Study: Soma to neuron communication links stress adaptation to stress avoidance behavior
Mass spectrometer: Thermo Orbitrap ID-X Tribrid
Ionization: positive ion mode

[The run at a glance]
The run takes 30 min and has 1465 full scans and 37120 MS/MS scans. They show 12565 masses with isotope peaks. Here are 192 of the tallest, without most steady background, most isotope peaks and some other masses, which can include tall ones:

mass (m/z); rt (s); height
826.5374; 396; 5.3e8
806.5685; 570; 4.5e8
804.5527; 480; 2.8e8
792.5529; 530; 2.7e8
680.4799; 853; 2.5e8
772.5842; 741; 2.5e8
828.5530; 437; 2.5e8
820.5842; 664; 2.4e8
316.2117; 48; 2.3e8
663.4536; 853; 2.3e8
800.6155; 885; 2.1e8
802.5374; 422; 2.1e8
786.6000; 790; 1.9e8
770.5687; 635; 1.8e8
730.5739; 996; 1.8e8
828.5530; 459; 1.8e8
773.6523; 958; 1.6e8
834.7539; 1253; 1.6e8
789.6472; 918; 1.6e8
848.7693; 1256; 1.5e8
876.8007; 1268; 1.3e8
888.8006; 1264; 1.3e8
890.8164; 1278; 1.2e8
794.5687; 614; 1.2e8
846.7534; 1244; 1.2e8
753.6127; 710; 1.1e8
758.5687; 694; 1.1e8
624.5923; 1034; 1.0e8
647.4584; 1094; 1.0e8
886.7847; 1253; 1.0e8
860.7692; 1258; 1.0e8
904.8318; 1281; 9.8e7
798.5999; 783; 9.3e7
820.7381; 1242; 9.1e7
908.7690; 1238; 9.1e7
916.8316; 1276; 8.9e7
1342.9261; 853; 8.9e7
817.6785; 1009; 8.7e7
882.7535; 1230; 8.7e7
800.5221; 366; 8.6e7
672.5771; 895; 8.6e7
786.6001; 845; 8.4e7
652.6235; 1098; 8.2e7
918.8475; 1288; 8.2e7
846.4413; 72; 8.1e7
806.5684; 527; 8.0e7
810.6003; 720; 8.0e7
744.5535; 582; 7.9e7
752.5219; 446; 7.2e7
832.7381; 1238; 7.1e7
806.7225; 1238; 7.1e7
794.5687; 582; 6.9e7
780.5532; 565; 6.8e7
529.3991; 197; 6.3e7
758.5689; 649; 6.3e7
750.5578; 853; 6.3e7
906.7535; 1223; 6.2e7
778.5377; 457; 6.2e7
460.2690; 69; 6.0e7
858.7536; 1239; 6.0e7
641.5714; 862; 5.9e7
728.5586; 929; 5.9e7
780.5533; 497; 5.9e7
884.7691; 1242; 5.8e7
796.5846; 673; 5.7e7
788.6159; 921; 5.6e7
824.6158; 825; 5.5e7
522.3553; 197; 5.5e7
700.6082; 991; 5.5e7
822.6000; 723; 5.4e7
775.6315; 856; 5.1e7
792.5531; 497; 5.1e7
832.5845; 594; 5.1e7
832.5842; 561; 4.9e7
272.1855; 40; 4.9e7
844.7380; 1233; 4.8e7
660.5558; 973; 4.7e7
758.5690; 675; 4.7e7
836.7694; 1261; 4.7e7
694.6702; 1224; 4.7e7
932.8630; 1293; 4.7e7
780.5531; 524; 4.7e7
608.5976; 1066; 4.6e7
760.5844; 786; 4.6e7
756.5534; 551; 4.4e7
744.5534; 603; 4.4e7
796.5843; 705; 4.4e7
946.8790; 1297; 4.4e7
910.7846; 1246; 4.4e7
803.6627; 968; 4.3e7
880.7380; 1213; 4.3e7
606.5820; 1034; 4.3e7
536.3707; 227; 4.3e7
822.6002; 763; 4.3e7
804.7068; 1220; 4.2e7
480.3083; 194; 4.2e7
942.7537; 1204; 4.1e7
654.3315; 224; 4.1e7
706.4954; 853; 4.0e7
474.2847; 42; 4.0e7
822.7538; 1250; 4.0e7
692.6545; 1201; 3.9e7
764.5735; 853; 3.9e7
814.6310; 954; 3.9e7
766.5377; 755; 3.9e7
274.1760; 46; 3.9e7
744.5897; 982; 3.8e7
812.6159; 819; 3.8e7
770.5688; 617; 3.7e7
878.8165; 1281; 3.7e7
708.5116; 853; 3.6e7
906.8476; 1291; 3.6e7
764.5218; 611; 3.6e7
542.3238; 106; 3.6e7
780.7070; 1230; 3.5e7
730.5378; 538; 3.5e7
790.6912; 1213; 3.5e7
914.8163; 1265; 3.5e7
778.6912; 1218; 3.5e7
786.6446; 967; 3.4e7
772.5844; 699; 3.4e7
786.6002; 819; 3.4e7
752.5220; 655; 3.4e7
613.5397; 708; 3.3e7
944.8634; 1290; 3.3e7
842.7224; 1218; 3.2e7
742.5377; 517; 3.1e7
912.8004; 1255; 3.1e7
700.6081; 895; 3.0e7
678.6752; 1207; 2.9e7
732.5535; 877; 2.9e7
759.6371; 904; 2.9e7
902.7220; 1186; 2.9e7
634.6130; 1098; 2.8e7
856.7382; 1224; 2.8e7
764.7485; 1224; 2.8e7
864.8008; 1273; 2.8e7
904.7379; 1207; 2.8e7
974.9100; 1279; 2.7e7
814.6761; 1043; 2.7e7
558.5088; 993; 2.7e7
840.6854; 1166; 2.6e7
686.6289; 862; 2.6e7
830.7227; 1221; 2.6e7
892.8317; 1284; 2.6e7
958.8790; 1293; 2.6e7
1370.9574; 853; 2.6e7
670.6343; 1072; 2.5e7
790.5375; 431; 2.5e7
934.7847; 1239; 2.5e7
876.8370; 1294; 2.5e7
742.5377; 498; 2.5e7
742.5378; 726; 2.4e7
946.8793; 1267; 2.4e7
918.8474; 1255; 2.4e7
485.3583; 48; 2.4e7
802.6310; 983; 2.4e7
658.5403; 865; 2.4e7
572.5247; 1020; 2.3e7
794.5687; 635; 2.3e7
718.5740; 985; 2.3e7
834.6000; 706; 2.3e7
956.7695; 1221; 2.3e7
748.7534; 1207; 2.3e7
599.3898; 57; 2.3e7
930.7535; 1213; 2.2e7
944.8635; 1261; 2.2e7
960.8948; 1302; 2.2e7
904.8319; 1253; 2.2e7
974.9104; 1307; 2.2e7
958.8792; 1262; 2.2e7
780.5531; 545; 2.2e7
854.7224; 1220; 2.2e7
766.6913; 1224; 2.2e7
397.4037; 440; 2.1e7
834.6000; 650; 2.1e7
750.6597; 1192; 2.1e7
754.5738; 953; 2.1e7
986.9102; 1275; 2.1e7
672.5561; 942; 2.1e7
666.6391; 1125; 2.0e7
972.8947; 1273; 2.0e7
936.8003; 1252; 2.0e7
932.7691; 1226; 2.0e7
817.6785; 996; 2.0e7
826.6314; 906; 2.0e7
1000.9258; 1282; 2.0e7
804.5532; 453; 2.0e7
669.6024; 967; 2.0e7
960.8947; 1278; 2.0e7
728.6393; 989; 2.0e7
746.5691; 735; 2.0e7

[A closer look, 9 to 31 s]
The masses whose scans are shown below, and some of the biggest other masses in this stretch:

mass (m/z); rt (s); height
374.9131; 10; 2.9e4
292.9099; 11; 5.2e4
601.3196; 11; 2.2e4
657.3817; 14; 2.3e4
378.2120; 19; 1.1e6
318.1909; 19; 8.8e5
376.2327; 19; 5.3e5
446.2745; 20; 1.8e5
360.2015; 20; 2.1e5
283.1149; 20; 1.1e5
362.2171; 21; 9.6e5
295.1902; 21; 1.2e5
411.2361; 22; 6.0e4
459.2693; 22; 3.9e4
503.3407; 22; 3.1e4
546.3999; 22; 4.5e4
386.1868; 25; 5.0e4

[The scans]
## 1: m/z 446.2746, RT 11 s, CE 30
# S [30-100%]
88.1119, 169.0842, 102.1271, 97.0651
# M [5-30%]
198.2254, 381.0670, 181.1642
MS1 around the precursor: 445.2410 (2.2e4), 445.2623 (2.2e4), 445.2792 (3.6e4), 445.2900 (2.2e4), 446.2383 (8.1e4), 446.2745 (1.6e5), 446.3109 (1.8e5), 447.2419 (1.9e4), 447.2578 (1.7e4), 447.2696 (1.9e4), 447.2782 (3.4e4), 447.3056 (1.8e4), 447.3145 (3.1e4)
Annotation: Tentative composition C22H40NO8+. This scan alone may not settle the call. The spectrum may be mixed.
Peak assignments:
  97.0651 C6H9O+

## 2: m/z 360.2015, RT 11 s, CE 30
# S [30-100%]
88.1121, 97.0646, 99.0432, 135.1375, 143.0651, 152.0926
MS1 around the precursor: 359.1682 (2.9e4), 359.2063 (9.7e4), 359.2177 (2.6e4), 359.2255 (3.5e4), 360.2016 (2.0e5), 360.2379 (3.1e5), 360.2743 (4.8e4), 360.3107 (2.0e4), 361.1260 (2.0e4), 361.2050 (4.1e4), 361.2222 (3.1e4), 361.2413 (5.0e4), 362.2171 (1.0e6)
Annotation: Tentative composition C17H30NO7+. This scan alone may not settle the call. The spectrum may be mixed.
Peak assignments:
  88.1121 C5H14N+
  97.0646 C6H9O+
  99.0432 C5H7O2+

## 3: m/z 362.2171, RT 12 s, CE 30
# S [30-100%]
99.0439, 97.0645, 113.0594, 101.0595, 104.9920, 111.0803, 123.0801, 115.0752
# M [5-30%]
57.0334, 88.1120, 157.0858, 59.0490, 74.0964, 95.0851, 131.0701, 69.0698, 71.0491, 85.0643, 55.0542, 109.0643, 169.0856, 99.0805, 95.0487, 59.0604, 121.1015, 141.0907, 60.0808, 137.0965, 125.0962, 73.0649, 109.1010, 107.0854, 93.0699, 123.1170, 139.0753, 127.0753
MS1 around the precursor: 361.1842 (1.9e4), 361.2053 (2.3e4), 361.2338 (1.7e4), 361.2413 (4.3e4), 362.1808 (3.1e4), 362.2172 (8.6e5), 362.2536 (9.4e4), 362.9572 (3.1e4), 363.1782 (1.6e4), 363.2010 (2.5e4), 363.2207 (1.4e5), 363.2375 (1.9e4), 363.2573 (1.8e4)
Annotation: Ion formula C17H32NO7+; adduct and structure open.
Peak assignments:
  55.0542 C4H7+
  57.0334 C3H5O+
  59.0490 C3H7O+
  69.0698 C5H9+
  71.0491 C4H7O+
  73.0649 C4H9O+
  85.0643 C5H9O+
  93.0699 C7H9+
  95.0487 C6H7O+
  95.0851 C7H11+
  97.0645 C6H9O+
  99.0439 C5H7O2+
  99.0805 C6H11O+
  101.0595 C5H9O2+
  107.0854 C8H11+
  109.0643 C7H9O+
  109.1010 C8H13+
  111.0803 C7H11O+
  113.0594 C6H9O2+
  115.0752 C6H11O2+
  121.1015 C9H13+
  123.0801 C8H11O+
  123.1170 C9H15+
  125.0962 C8H13O+
  127.0753 C7H11O2+
  131.0701 C6H11O3+
  137.0965 C9H13O+
  139.0753 C8H11O2+
  141.0907 C8H13O2+
  157.0858 C8H13O3+
  169.0856 C9H13O3+

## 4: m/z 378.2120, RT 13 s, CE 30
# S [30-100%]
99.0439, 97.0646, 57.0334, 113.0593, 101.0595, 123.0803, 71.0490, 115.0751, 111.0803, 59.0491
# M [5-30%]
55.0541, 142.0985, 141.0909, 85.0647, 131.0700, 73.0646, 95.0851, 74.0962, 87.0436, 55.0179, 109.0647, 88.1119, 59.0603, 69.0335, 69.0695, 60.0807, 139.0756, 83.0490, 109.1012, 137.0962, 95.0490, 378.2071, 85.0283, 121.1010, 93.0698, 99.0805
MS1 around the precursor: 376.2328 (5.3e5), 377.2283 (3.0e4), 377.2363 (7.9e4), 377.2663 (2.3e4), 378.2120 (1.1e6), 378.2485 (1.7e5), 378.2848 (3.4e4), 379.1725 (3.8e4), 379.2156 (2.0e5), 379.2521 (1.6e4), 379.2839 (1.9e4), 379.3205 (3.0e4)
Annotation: Ion formula C17H32NO8+; adduct and structure open.
Peak assignments:
  55.0179 C3H3O+
  55.0541 C4H7+
  57.0334 C3H5O+
  59.0491 C3H7O+
  69.0335 C4H5O+
  69.0695 C5H9+
  71.0490 C4H7O+
  73.0646 C4H9O+
  83.0490 C5H7O+
  85.0283 C4H5O2+
  85.0647 C5H9O+
  87.0436 C4H7O2+
  93.0698 C7H9+
  95.0490 C6H7O+
  95.0851 C7H11+
  97.0646 C6H9O+
  99.0439 C5H7O2+
  99.0805 C6H11O+
  101.0595 C5H9O2+
  109.0647 C7H9O+
  109.1012 C8H13+
  111.0803 C7H11O+
  113.0593 C6H9O2+
  115.0751 C6H11O2+
  121.1010 C9H13+
  123.0803 C8H11O+
  131.0700 C6H11O3+
  137.0962 C9H13O+
  139.0756 C8H11O2+
  141.0909 C8H13O2+
  378.2071 precursor

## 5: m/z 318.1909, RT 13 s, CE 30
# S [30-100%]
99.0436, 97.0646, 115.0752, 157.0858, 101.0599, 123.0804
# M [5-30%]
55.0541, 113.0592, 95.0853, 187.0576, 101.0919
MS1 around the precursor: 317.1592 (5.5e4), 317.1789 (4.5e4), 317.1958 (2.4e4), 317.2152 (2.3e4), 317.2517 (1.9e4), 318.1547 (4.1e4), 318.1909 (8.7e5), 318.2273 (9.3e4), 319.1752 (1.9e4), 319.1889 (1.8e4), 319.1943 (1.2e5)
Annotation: Tentative composition C15H28NO6+.
Peak assignments:
  55.0541 C4H7+
  95.0853 C7H11+
  97.0646 C6H9O+
  99.0436 C5H7O2+
  101.0599 C5H9O2+
  113.0592 C6H9O2+
  115.0752 C6H11O2+
  123.0804 C8H11O+
  157.0858 C8H13O3+

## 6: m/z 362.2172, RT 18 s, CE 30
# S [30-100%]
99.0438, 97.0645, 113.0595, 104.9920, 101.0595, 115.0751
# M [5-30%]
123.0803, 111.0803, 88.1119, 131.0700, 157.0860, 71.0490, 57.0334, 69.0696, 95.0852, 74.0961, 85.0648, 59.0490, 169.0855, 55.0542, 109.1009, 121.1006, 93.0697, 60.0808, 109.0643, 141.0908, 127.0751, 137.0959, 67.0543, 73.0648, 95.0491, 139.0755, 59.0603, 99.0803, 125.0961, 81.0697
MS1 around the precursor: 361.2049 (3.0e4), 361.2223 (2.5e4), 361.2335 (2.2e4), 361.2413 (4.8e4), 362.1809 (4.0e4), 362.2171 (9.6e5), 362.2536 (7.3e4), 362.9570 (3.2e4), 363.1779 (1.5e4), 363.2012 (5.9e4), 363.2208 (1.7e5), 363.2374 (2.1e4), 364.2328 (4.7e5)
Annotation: Tentative composition C17H32NO7+.
Peak assignments:
  55.0542 C4H7+
  57.0334 C3H5O+
  59.0490 C3H7O+
  67.0543 C5H7+
  69.0696 C5H9+
  71.0490 C4H7O+
  73.0648 C4H9O+
  81.0697 C6H9+
  85.0648 C5H9O+
  93.0697 C7H9+
  95.0491 C6H7O+
  95.0852 C7H11+
  97.0645 C6H9O+
  99.0438 C5H7O2+
  99.0803 C6H11O+
  101.0595 C5H9O2+
  109.0643 C7H9O+
  109.1009 C8H13+
  111.0803 C7H11O+
  113.0595 C6H9O2+
  115.0751 C6H11O2+
  121.1006 C9H13+
  123.0803 C8H11O+
  125.0961 C8H13O+
  127.0751 C7H11O2+
  131.0700 C6H11O3+
  137.0959 C9H13O+
  139.0755 C8H11O2+
  141.0908 C8H13O2+
  157.0860 C8H13O3+
  169.0855 C9H13O3+

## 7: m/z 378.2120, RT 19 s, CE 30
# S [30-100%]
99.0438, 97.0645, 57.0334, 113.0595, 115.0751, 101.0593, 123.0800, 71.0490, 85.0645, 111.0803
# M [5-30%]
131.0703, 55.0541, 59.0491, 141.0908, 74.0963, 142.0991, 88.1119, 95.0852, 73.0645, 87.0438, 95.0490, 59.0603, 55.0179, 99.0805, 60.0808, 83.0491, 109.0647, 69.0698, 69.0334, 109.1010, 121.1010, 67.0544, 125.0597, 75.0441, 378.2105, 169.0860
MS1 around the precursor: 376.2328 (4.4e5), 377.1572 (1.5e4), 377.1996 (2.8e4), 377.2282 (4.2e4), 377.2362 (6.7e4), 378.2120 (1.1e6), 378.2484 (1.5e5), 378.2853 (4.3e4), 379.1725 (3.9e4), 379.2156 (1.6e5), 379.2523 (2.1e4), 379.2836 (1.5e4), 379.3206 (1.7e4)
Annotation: Ion formula C17H32NO8+; adduct and structure open.
Peak assignments:
  55.0179 C3H3O+
  55.0541 C4H7+
  57.0334 C3H5O+
  59.0491 C3H7O+
  67.0544 C5H7+
  69.0334 C4H5O+
  69.0698 C5H9+
  71.0490 C4H7O+
  73.0645 C4H9O+
  75.0441 C3H7O2+
  83.0491 C5H7O+
  85.0645 C5H9O+
  87.0438 C4H7O2+
  95.0490 C6H7O+
  95.0852 C7H11+
  97.0645 C6H9O+
  99.0438 C5H7O2+
  99.0805 C6H11O+
  101.0593 C5H9O2+
  109.0647 C7H9O+
  109.1010 C8H13+
  111.0803 C7H11O+
  113.0595 C6H9O2+
  115.0751 C6H11O2+
  121.1010 C9H13+
  123.0800 C8H11O+
  125.0597 C7H9O2+
  131.0703 C6H11O3+
  141.0908 C8H13O2+
  169.0860 C9H13O3+
  378.2105 precursor

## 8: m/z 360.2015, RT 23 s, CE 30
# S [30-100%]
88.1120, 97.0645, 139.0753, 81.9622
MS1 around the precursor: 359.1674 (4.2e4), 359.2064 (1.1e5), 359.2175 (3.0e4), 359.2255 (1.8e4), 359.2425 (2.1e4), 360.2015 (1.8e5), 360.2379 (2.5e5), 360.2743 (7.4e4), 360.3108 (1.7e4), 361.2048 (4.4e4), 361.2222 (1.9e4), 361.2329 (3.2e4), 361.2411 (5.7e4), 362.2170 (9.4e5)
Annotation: Tentative composition C17H30NO7+. This scan alone may not settle the call. The spectrum may be mixed.
Peak assignments:
  88.1120 C5H14N+
  97.0645 C6H9O+
  139.0753 C8H11O2+

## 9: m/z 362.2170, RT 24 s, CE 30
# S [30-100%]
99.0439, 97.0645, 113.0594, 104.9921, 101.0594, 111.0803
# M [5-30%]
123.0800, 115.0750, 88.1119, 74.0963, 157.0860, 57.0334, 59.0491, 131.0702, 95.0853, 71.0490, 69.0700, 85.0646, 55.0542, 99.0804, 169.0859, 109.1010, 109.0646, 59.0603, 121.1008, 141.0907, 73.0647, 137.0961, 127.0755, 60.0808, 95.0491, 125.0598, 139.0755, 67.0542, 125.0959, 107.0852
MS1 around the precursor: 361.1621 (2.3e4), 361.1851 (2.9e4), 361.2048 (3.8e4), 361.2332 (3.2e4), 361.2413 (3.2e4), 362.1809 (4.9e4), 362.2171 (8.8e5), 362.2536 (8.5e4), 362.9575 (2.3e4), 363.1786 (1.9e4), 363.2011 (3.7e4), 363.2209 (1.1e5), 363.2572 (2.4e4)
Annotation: Tentative composition C17H32NO7+.
Peak assignments:
  55.0542 C4H7+
  57.0334 C3H5O+
  59.0491 C3H7O+
  67.0542 C5H7+
  69.0700 C5H9+
  71.0490 C4H7O+
  73.0647 C4H9O+
  85.0646 C5H9O+
  95.0491 C6H7O+
  95.0853 C7H11+
  97.0645 C6H9O+
  99.0439 C5H7O2+
  99.0804 C6H11O+
  101.0594 C5H9O2+
  107.0852 C8H11+
  109.0646 C7H9O+
  109.1010 C8H13+
  111.0803 C7H11O+
  113.0594 C6H9O2+
  115.0750 C6H11O2+
  121.1008 C9H13+
  123.0800 C8H11O+
  125.0598 C7H9O2+
  125.0959 C8H13O+
  127.0755 C7H11O2+
  131.0702 C6H11O3+
  137.0961 C9H13O+
  139.0755 C8H11O2+
  141.0907 C8H13O2+
  157.0860 C8H13O3+
  169.0859 C9H13O3+

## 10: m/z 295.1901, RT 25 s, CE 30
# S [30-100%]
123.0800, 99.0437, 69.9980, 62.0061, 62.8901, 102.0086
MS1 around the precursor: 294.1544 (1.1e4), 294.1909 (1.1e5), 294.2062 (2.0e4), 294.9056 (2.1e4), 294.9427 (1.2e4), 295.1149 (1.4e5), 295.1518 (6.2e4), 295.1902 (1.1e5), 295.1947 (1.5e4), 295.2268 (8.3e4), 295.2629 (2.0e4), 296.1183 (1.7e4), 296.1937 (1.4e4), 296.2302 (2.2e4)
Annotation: Ion formula C17H27O4+; adduct and structure open. This scan alone may not settle the call. The spectrum may be mixed.

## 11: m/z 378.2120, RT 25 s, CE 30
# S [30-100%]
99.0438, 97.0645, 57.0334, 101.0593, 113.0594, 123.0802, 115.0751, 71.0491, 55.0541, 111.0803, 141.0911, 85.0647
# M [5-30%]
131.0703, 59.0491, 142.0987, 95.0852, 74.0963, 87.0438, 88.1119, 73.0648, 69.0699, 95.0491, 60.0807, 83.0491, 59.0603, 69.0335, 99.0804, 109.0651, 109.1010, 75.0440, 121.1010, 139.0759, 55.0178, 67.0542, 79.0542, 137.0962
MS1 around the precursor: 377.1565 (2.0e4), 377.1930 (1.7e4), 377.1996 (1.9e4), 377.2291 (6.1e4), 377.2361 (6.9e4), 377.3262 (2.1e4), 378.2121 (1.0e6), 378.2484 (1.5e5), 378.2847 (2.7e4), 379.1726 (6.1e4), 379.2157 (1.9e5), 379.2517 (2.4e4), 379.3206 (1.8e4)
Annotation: Ion formula C17H32NO8+; adduct and structure open.
Peak assignments:
  55.0178 C3H3O+
  55.0541 C4H7+
  57.0334 C3H5O+
  59.0491 C3H7O+
  67.0542 C5H7+
  69.0335 C4H5O+
  69.0699 C5H9+
  71.0491 C4H7O+
  73.0648 C4H9O+
  75.0440 C3H7O2+
  79.0542 C6H7+
  83.0491 C5H7O+
  85.0647 C5H9O+
  87.0438 C4H7O2+
  95.0491 C6H7O+
  95.0852 C7H11+
  97.0645 C6H9O+
  99.0438 C5H7O2+
  99.0804 C6H11O+
  101.0593 C5H9O2+
  109.0651 C7H9O+
  109.1010 C8H13+
  111.0803 C7H11O+
  113.0594 C6H9O2+
  115.0751 C6H11O2+
  121.1010 C9H13+
  123.0802 C8H11O+
  131.0703 C6H11O3+
  137.0962 C9H13O+
  139.0759 C8H11O2+
  141.0911 C8H13O2+

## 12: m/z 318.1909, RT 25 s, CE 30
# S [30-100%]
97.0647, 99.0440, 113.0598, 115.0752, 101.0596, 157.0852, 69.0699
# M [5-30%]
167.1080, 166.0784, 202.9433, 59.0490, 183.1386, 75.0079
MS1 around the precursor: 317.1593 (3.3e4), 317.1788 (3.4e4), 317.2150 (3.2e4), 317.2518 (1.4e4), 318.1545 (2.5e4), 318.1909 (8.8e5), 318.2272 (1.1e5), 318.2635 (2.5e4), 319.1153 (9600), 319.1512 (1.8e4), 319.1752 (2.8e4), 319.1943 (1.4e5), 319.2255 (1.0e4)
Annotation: Tentative composition C15H28NO6+.
Peak assignments:
  59.0490 C3H7O+
  69.0699 C5H9+
  75.0079 C2H3O3+
  97.0647 C6H9O+
  99.0440 C5H7O2+
  101.0596 C5H9O2+
  113.0598 C6H9O2+
  115.0752 C6H11O2+
  157.0852 C8H13O3+

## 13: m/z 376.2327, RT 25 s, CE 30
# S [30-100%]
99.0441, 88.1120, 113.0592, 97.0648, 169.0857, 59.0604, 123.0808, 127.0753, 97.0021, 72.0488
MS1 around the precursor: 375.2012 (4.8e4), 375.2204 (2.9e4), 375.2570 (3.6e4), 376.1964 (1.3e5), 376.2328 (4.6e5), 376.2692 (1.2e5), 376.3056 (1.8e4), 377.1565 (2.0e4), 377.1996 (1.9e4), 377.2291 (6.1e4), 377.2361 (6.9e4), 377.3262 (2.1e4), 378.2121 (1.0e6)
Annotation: Tentative composition C18H34NO7+.
Peak assignments:
  88.1120 C5H14N+
  97.0648 C6H9O+
  99.0441 C5H7O2+
  113.0592 C6H9O2+
  123.0808 C8H11O+
  127.0753 C7H11O2+
  169.0857 C9H13O3+

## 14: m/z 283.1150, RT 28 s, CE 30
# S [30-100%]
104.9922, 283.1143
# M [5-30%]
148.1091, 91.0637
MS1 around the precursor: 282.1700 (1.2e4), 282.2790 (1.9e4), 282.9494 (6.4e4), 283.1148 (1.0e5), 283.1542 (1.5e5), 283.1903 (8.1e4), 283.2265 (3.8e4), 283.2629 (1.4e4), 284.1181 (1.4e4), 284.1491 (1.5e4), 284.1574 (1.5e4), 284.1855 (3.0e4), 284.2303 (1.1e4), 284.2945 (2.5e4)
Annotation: Tentative composition C12H20NaO6+. This ion alone may not settle the call. Some main peaks are unassigned, so the spectrum may be mixed. The spectrum may be mixed.

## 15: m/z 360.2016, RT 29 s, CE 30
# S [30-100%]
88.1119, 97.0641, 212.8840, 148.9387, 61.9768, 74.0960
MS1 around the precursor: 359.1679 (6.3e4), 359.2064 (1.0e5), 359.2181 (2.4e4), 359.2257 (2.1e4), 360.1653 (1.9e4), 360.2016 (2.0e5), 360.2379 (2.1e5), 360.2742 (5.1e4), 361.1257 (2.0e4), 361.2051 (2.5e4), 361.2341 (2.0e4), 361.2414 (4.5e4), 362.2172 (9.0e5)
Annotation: Tentative composition C17H30NO7+. This scan alone may not settle the call. The spectrum may be mixed.
Peak assignments:
  74.0960 C4H12N+
  88.1119 C5H14N+
  97.0641 C6H9O+

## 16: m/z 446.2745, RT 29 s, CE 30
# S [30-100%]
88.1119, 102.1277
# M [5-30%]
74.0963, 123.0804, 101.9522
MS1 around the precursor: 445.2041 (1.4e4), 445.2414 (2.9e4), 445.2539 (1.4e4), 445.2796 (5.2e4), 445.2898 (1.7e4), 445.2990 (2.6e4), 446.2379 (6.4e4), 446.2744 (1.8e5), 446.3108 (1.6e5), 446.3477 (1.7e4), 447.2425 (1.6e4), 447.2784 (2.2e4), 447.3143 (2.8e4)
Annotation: Tentative composition C22H40NO8+. This scan alone may not settle the call. The spectrum may be mixed.
Peak assignments:
  74.0963 C4H12N+
  88.1119 C5H14N+
  102.1277 C6H16N+
  123.0804 C8H11O+

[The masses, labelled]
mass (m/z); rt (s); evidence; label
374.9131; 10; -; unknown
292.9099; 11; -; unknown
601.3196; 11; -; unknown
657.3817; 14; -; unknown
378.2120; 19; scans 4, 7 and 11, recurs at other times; C17H32NO8+ (perhaps background, or a peak's tail)
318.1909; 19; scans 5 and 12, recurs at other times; tentatively C15H28NO6+ (perhaps background, or a peak's tail)
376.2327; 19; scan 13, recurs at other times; tentatively C18H34NO7+ (perhaps background, or a peak's tail)
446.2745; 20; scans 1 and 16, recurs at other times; tentatively C22H40NO8+ (the spectrum may be mixed) (perhaps background, or a peak's tail)
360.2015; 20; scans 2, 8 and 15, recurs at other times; tentatively C17H30NO7+ (the spectrum may be mixed) (perhaps background, or a peak's tail)
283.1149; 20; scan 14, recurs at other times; tentatively C12H20NaO6+ (the spectrum may be mixed) (perhaps background, or a peak's tail)
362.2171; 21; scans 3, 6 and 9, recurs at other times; C17H32NO7+ (perhaps background, or a peak's tail)
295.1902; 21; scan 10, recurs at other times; probably C17H27O4+ (the spectrum may be mixed) (perhaps background, or a peak's tail)
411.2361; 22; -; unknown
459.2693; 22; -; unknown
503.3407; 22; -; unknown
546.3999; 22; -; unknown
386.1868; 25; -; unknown